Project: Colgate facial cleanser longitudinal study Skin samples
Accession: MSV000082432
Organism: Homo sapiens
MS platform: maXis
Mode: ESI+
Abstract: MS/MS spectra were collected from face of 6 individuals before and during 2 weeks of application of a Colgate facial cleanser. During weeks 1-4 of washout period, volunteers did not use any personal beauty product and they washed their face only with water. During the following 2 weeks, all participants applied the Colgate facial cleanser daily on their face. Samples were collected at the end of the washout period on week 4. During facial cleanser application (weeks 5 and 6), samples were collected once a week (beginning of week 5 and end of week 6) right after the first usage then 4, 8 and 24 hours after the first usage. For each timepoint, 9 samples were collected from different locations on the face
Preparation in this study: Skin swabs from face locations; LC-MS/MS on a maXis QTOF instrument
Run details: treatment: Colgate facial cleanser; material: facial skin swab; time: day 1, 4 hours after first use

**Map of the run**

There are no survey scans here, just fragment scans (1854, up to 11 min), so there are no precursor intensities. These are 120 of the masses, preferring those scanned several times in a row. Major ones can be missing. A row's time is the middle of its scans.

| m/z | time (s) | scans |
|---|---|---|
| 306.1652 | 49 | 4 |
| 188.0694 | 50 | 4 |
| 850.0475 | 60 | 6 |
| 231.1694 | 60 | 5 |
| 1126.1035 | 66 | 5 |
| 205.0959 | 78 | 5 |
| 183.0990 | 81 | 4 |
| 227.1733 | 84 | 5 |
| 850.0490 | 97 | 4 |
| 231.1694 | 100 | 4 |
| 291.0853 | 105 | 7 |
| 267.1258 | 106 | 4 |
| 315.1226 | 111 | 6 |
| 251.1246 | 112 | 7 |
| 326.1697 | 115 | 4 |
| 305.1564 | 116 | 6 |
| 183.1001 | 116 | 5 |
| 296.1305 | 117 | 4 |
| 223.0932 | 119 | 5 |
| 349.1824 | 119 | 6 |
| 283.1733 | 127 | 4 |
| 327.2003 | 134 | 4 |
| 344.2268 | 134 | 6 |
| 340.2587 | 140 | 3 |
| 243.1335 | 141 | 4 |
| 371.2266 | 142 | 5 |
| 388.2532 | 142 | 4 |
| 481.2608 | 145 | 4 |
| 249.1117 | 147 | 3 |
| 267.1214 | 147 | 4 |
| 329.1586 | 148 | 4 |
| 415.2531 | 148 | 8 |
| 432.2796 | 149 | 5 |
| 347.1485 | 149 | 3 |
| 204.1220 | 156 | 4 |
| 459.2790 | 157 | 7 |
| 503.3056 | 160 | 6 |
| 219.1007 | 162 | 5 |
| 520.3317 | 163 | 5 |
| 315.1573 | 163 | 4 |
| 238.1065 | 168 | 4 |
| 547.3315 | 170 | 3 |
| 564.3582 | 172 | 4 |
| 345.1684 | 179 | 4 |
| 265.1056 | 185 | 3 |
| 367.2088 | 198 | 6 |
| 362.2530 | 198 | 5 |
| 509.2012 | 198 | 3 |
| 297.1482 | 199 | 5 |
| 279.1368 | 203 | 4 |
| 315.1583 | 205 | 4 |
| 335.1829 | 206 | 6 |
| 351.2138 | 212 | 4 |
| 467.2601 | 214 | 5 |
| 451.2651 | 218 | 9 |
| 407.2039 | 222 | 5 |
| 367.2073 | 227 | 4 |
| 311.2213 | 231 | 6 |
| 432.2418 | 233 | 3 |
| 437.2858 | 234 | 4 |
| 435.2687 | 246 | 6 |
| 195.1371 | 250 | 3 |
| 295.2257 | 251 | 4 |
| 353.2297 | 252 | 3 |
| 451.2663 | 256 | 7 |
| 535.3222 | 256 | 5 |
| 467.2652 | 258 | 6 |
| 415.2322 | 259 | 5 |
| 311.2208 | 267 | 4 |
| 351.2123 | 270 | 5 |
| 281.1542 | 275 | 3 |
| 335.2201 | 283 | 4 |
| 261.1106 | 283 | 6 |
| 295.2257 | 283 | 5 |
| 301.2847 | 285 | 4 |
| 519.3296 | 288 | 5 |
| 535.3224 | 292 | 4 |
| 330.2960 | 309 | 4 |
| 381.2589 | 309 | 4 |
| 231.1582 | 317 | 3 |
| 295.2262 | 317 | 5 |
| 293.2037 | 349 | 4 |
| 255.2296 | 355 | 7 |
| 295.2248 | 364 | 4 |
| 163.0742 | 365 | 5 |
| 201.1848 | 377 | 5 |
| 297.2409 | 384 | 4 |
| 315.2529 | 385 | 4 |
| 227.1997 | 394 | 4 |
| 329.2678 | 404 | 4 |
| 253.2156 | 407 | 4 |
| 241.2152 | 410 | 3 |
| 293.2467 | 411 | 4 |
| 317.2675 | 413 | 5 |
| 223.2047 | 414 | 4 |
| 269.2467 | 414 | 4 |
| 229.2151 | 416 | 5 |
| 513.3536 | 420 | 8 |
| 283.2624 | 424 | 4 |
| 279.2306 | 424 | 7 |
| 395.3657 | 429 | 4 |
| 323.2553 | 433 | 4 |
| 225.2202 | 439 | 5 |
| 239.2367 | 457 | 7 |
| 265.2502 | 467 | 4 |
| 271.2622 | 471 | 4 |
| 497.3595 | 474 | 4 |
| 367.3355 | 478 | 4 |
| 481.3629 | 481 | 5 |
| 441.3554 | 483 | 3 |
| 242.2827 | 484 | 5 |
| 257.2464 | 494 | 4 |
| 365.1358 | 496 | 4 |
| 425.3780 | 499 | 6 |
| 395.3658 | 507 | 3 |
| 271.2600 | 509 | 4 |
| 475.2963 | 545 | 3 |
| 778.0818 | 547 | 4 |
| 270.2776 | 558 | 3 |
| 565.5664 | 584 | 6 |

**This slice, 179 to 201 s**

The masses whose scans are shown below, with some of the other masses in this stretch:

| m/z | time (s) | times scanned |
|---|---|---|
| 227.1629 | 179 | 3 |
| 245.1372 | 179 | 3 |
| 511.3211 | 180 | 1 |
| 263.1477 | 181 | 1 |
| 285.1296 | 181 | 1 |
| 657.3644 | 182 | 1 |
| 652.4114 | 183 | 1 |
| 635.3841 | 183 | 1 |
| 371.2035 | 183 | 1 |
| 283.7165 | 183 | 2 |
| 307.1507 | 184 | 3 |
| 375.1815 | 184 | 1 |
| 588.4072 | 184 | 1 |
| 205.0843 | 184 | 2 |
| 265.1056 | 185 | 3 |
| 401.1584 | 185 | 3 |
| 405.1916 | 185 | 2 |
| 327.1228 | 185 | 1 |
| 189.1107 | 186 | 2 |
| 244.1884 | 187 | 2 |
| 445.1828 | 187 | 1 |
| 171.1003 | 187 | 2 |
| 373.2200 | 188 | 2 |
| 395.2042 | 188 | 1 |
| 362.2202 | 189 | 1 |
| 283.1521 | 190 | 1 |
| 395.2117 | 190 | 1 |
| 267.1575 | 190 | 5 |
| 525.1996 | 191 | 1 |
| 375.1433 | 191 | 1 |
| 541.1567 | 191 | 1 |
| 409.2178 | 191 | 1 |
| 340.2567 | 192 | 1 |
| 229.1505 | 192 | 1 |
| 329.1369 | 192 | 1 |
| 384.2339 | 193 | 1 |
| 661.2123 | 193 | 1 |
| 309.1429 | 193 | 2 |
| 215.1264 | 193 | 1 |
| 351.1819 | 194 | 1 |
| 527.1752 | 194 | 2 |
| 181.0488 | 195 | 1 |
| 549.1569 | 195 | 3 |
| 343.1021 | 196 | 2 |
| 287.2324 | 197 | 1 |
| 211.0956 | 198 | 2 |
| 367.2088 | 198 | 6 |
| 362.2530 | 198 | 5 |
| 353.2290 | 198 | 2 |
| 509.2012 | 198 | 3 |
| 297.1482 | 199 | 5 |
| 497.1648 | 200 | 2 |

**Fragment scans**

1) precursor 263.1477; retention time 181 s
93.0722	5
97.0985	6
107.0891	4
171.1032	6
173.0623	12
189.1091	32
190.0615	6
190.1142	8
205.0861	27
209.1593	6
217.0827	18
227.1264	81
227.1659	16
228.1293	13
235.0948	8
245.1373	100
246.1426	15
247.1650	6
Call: C12H23O6+; most likely C12H22O6 as [M+H]+. No structure assigned. Likely class: Hydroxy acids and derivatives. This scan alone may not settle the call.
Fragment ions: 227.1264 C12H19O4+ (2 H2O lost) | 245.1373 C12H21O5+ (H2O lost)

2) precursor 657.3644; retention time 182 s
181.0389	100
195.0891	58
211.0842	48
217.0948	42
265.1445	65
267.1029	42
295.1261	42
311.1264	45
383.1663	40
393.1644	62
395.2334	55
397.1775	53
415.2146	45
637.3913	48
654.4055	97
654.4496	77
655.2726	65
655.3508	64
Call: Ion formula C28H58NaO15+; adduct and structure open. Another ion of the same compound would help confirm this.

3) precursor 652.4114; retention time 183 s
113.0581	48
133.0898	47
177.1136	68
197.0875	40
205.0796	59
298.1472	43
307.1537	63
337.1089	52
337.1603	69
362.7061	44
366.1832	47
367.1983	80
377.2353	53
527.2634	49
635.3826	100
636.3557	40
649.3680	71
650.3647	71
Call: Ion formula C28H62NO15+; adduct and structure open. This scan alone may not settle the call.

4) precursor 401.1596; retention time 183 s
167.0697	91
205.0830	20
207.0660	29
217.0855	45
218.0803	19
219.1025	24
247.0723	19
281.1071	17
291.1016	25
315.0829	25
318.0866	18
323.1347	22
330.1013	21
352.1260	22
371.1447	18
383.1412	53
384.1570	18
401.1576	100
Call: Ion formula C22H25O7+; adduct and structure open.

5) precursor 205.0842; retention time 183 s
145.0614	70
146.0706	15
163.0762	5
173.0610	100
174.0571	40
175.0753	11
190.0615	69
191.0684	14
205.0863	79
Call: Tentative composition C12H13O3+. This scan alone may not settle the call.

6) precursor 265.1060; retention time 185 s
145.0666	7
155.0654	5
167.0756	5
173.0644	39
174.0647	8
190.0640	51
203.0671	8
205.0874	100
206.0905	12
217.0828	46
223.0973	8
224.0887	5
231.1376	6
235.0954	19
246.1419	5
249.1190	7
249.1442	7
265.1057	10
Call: Ion formula C14H17O5+; adduct and structure open. This scan alone may not settle the call.

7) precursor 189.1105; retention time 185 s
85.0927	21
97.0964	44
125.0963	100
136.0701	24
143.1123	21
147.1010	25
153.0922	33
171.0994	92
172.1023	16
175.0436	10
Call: Mass differences fit H2O to 171.0994, C2H2O to 147.1010. No formula scored well. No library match.

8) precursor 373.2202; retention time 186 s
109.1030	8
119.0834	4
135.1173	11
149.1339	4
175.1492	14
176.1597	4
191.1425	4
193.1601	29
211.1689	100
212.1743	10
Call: C19H33O7+; most likely C19H32O7 as [M+H]+. No structure assigned. This scan alone may not settle the call.
Fragment ions: 135.1173 C10H15+ | 175.1492 C13H19+ (C6H14O7 lost) | 191.1425 C13H19O+ (C6H14O6 lost) | 211.1689 C13H23O2+ (C6H10O5 lost)

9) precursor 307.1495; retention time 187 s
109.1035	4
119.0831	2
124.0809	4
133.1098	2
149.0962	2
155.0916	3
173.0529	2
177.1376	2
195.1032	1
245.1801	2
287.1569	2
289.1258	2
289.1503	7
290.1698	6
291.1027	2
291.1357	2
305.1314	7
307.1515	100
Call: Tentative composition C15H24NaO5+. This scan alone may not settle the call.

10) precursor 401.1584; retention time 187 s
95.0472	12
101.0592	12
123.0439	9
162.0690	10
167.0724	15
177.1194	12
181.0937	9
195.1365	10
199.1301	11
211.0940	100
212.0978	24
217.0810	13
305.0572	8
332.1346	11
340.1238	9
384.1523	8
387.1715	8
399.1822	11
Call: Ion formula C22H25O7+; adduct and structure open. This scan alone may not settle the call. Much of the strong signal is not assigned to this ion.

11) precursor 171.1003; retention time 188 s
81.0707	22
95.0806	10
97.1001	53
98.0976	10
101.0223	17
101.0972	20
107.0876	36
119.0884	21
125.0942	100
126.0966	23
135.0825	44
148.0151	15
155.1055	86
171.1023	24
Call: Ion formula C9H15O3+; adduct and structure open. This scan alone may not settle the call.

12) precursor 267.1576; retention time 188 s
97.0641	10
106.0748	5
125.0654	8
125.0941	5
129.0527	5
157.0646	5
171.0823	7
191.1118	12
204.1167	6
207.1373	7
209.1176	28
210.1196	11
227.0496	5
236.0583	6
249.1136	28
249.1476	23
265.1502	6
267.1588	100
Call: Tentative composition C15H23O4+.

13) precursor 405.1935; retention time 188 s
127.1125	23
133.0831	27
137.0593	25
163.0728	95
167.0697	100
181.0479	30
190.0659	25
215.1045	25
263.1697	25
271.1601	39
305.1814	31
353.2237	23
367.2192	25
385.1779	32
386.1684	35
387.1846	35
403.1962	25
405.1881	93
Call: Tentative composition C22H29O7+. This scan alone may not settle the call. Much of the strong signal is not assigned to this ion.

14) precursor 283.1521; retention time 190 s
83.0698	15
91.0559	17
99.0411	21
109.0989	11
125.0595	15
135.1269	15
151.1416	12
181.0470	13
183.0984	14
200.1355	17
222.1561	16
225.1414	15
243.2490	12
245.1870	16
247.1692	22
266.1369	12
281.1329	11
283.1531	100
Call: Tentative composition C15H23O5+. This scan alone may not settle the call. Much of the strong signal is not assigned to this ion.

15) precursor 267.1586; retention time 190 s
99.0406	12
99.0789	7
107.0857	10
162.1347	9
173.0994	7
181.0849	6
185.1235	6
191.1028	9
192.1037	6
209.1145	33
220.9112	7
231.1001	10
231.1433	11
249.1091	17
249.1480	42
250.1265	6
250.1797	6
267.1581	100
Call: C15H23O4+; most likely C15H22O4 as [M+H]+. No structure assigned.

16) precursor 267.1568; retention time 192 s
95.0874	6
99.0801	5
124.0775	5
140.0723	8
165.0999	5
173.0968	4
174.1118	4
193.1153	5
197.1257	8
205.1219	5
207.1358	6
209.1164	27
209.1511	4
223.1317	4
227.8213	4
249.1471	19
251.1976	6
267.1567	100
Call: C15H23O4+; most likely C15H22O4 as [M+H]+. No structure assigned. This scan alone may not settle the call.
Fragment ions: 99.0801 C6H11O+ (C9H12O3 lost) | 173.0968 C12H13O+ | 205.1219 C13H17O2+ (C2H6O2 lost) | 209.1164 C12H17O3+ (C3H6O lost) | 223.1317 C13H19O3+ (C2H4O lost) | 249.1471 C15H21O3+ (H2O lost) | 267.1567 C15H23O4+ precursor
Chance of each structure for C15H22O4 [M+H]+: isonordoperoxide, CC1CC(=O)C2=C1C(O)C1(C(C)C)CCC2(C)OO1, p=12% | C=C(C)C1CC2OC2(C)C(=O)C12COC(C)(C)OC2, p=3% | CC(C)C(=O)C1CC(C)(O)C2=C(C(C)CC2=O)C1O, p=3% | not listed, p=82%

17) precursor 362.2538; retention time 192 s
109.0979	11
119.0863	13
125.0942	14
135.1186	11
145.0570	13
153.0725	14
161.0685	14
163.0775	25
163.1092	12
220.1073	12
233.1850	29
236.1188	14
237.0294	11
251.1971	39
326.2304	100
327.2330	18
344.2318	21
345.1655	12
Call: Tentative composition C18H36NO6+. This scan alone may not settle the call. Much of the strong signal is not assigned to this ion.

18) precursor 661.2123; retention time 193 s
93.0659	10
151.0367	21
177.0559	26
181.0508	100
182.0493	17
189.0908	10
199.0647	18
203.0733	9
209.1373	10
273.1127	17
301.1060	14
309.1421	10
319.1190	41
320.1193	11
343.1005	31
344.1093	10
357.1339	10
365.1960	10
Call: Tentative composition C32H37O15+.

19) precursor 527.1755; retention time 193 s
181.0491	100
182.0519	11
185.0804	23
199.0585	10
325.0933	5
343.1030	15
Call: [M+H]+ of C24H30O13; a weak lead is COc1cc(C(=O)OCC2OC(Oc3cc(OC)c(OC)c(OC)c3)C(O)C(O)C2O)cc(OC)c1O or something close to it. Likely class: Tannins.
Fragment ions: 181.0491 C9H9O4+ | 185.0804 C9H13O4+ | 199.0585 C9H11O5+ | 325.0933 C15H17O8+ | 343.1030 C15H19O9+ (C9H12O4 lost)
Chance of each structure for C24H30O13 [M+H]+: COc1cc(C(=O)OCC2OC(Oc3cc(OC)c(OC)c(OC)c3)C(O)C(O)C2O)cc(OC)c1O, p=12% | COc1cc(OC)c(OC2OC(COC(=O)c3cc(OC)c(O)c(OC)c3)C(O)C(O)C2O)c(OC)c1 (in silico), p=4% | not listed, p=84%

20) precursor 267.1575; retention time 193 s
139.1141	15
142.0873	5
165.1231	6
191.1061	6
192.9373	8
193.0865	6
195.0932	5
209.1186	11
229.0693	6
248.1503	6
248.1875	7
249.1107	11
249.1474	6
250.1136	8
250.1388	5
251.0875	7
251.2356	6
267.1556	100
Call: Mass differences fit H2O to 249.1474. No formula scored well. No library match.

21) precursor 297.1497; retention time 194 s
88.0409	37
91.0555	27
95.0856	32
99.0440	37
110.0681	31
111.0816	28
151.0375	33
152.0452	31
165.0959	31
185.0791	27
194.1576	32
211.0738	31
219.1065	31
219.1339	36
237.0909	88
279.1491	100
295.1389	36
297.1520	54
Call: By mass alone: 95.0856 C7H11+. No formula scored well. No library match.

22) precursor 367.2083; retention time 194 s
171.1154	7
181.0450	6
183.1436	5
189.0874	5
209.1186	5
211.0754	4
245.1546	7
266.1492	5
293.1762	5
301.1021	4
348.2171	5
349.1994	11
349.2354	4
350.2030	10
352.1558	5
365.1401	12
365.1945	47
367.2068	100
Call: Tentative composition C18H32NaO6+.

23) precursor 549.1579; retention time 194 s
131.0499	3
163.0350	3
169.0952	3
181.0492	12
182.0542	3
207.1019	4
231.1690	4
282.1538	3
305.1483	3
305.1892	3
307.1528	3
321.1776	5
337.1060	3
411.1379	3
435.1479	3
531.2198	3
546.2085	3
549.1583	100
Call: Elutes with scan 19, and together they fit one molecule, C24H30O13, as [M+H]+ there and [M+Na]+ here. The ion is then C24H30NaO13+.

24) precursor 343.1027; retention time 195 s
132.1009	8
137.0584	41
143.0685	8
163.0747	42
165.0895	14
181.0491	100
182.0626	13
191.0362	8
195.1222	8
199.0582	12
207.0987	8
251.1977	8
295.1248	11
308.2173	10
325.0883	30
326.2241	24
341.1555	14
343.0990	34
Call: Tentative composition C15H19O9+.
Fragment ions: 137.0584 C8H9O2+ | 163.0747 C10H11O2+ (C5H8O7 lost) | 165.0895 C10H13O2+ (C5H6O7 lost) | 181.0491 C9H9O4+ (C6H10O5 lost) | 199.0582 C9H11O5+ (C6H8O4 lost) | 343.0990 C15H19O9+ precursor

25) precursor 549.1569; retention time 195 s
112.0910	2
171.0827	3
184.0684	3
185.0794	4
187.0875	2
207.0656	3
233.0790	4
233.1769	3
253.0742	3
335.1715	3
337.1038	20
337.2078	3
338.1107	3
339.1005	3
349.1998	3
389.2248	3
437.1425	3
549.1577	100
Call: Elutes with scan 19, and the two masses fit one molecule, C24H30O13, as [M+H]+ there and [M+Na]+ here. The ion is then C24H30NaO13+.
Fragment ions: 207.0656 C11H11O4+ | 337.1038 C18H18NaO5+ | 549.1577 C24H30NaO13+ precursor

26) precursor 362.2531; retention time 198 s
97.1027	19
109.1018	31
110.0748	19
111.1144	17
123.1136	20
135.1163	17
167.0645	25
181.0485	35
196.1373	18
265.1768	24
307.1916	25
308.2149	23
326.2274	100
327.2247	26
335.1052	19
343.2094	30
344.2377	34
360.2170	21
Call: Tentative composition C18H36NO6+. This scan alone may not settle the call. Much of the strong signal is not assigned to this ion.

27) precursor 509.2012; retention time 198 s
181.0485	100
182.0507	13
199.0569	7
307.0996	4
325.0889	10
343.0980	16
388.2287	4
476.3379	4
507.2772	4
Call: Tentative composition C25H33O11+. This scan alone may not settle the call.
Fragment ions: 181.0485 C9H9O4+ | 307.0996 C12H19O9+ | 325.0889 C15H17O8+ (C10H16O3 lost)

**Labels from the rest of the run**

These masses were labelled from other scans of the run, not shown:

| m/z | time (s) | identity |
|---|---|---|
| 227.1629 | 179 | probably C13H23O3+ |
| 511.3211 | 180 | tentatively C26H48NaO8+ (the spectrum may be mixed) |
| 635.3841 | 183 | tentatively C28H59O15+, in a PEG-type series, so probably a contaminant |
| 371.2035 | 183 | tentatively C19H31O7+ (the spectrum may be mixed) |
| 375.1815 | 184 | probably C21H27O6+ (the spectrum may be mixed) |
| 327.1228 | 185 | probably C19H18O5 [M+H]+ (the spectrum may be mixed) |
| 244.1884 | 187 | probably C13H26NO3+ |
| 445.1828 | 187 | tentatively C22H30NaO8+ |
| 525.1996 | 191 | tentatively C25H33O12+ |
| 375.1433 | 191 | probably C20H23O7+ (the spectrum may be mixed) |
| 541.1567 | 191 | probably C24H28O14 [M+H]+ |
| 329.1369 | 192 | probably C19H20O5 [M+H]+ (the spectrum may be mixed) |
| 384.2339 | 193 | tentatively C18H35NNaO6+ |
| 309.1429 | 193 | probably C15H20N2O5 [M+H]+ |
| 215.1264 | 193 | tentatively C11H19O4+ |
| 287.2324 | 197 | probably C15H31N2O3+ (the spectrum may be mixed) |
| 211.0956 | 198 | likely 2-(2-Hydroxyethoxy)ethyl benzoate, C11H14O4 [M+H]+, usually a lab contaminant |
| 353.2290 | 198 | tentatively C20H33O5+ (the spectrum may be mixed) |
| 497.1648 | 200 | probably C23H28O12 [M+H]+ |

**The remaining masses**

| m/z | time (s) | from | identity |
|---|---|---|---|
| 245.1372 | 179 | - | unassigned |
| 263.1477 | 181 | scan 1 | probably C12H22O6 [M+H]+ |
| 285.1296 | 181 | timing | probably [M+Na]+ of the molecule that gives 263.1477 (C12H22O6) |
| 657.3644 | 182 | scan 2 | probably C28H58NaO15+ |
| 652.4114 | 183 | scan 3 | probably C28H62NO15+ |
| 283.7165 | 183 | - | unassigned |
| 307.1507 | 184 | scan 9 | tentatively C15H24NaO5+ |
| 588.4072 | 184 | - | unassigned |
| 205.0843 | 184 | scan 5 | tentatively C12H13O3+ |
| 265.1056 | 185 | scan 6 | probably C14H17O5+ |
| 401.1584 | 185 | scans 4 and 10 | probably C22H25O7+ |
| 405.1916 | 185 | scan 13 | tentatively C22H29O7+ (the spectrum may be mixed) |
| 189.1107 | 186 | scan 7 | unassigned |
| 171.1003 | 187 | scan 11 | probably C9H15O3+ |
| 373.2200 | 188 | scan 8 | probably C19H32O7 [M+H]+ |
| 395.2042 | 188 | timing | probably [M+Na]+ of the molecule that gives 373.2200 (C19H32O7) |
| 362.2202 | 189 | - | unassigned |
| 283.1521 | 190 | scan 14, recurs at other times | tentatively C15H23O5+ (the spectrum may be mixed) (perhaps background, or a peak's tail) |
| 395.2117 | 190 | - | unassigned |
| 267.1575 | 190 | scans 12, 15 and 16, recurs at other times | probably C15H22O4 [M+H]+ (perhaps background, or a peak's tail) |
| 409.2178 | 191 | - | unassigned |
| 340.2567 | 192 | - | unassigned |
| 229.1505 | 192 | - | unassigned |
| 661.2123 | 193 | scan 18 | tentatively C32H37O15+ |
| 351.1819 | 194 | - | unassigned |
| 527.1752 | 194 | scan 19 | tentatively COc1cc(C(=O)OCC2OC(Oc3cc(OC)c(OC)c(OC)c3)C(O)C(O)C2O)cc(OC)c1O or an isomer, C24H30O13 [M+H]+ |
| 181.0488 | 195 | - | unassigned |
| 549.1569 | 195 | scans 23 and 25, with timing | probably [M+Na]+ of the molecule that gives 527.1752 (C24H30O13) |
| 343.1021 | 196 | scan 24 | tentatively C15H19O9+ |
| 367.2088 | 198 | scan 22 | tentatively C18H32NaO6+ |
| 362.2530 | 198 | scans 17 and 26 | tentatively C18H36NO6+ (the spectrum may be mixed) |
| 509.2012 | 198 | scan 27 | tentatively C25H33O11+ |
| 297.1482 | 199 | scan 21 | unassigned |

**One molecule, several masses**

- At 181 s, 2 masses probably come from one molecule, C12H22O6: 263.1477 [M+H]+ and 285.1296 [M+Na]+.
- At 188 s, 2 masses probably come from one molecule, C19H32O7: 373.2200 [M+H]+ and 395.2042 [M+Na]+.
- At 194 s, 2 masses probably come from one molecule, tentatively COc1cc(C(=O)OCC2OC(Oc3cc(OC)c(OC)c(OC)c3)C(O)C(O)C2O)cc(OC)c1O or an isomer (C24H30O13): 527.1752 [M+H]+ and 549.1569 [M+Na]+.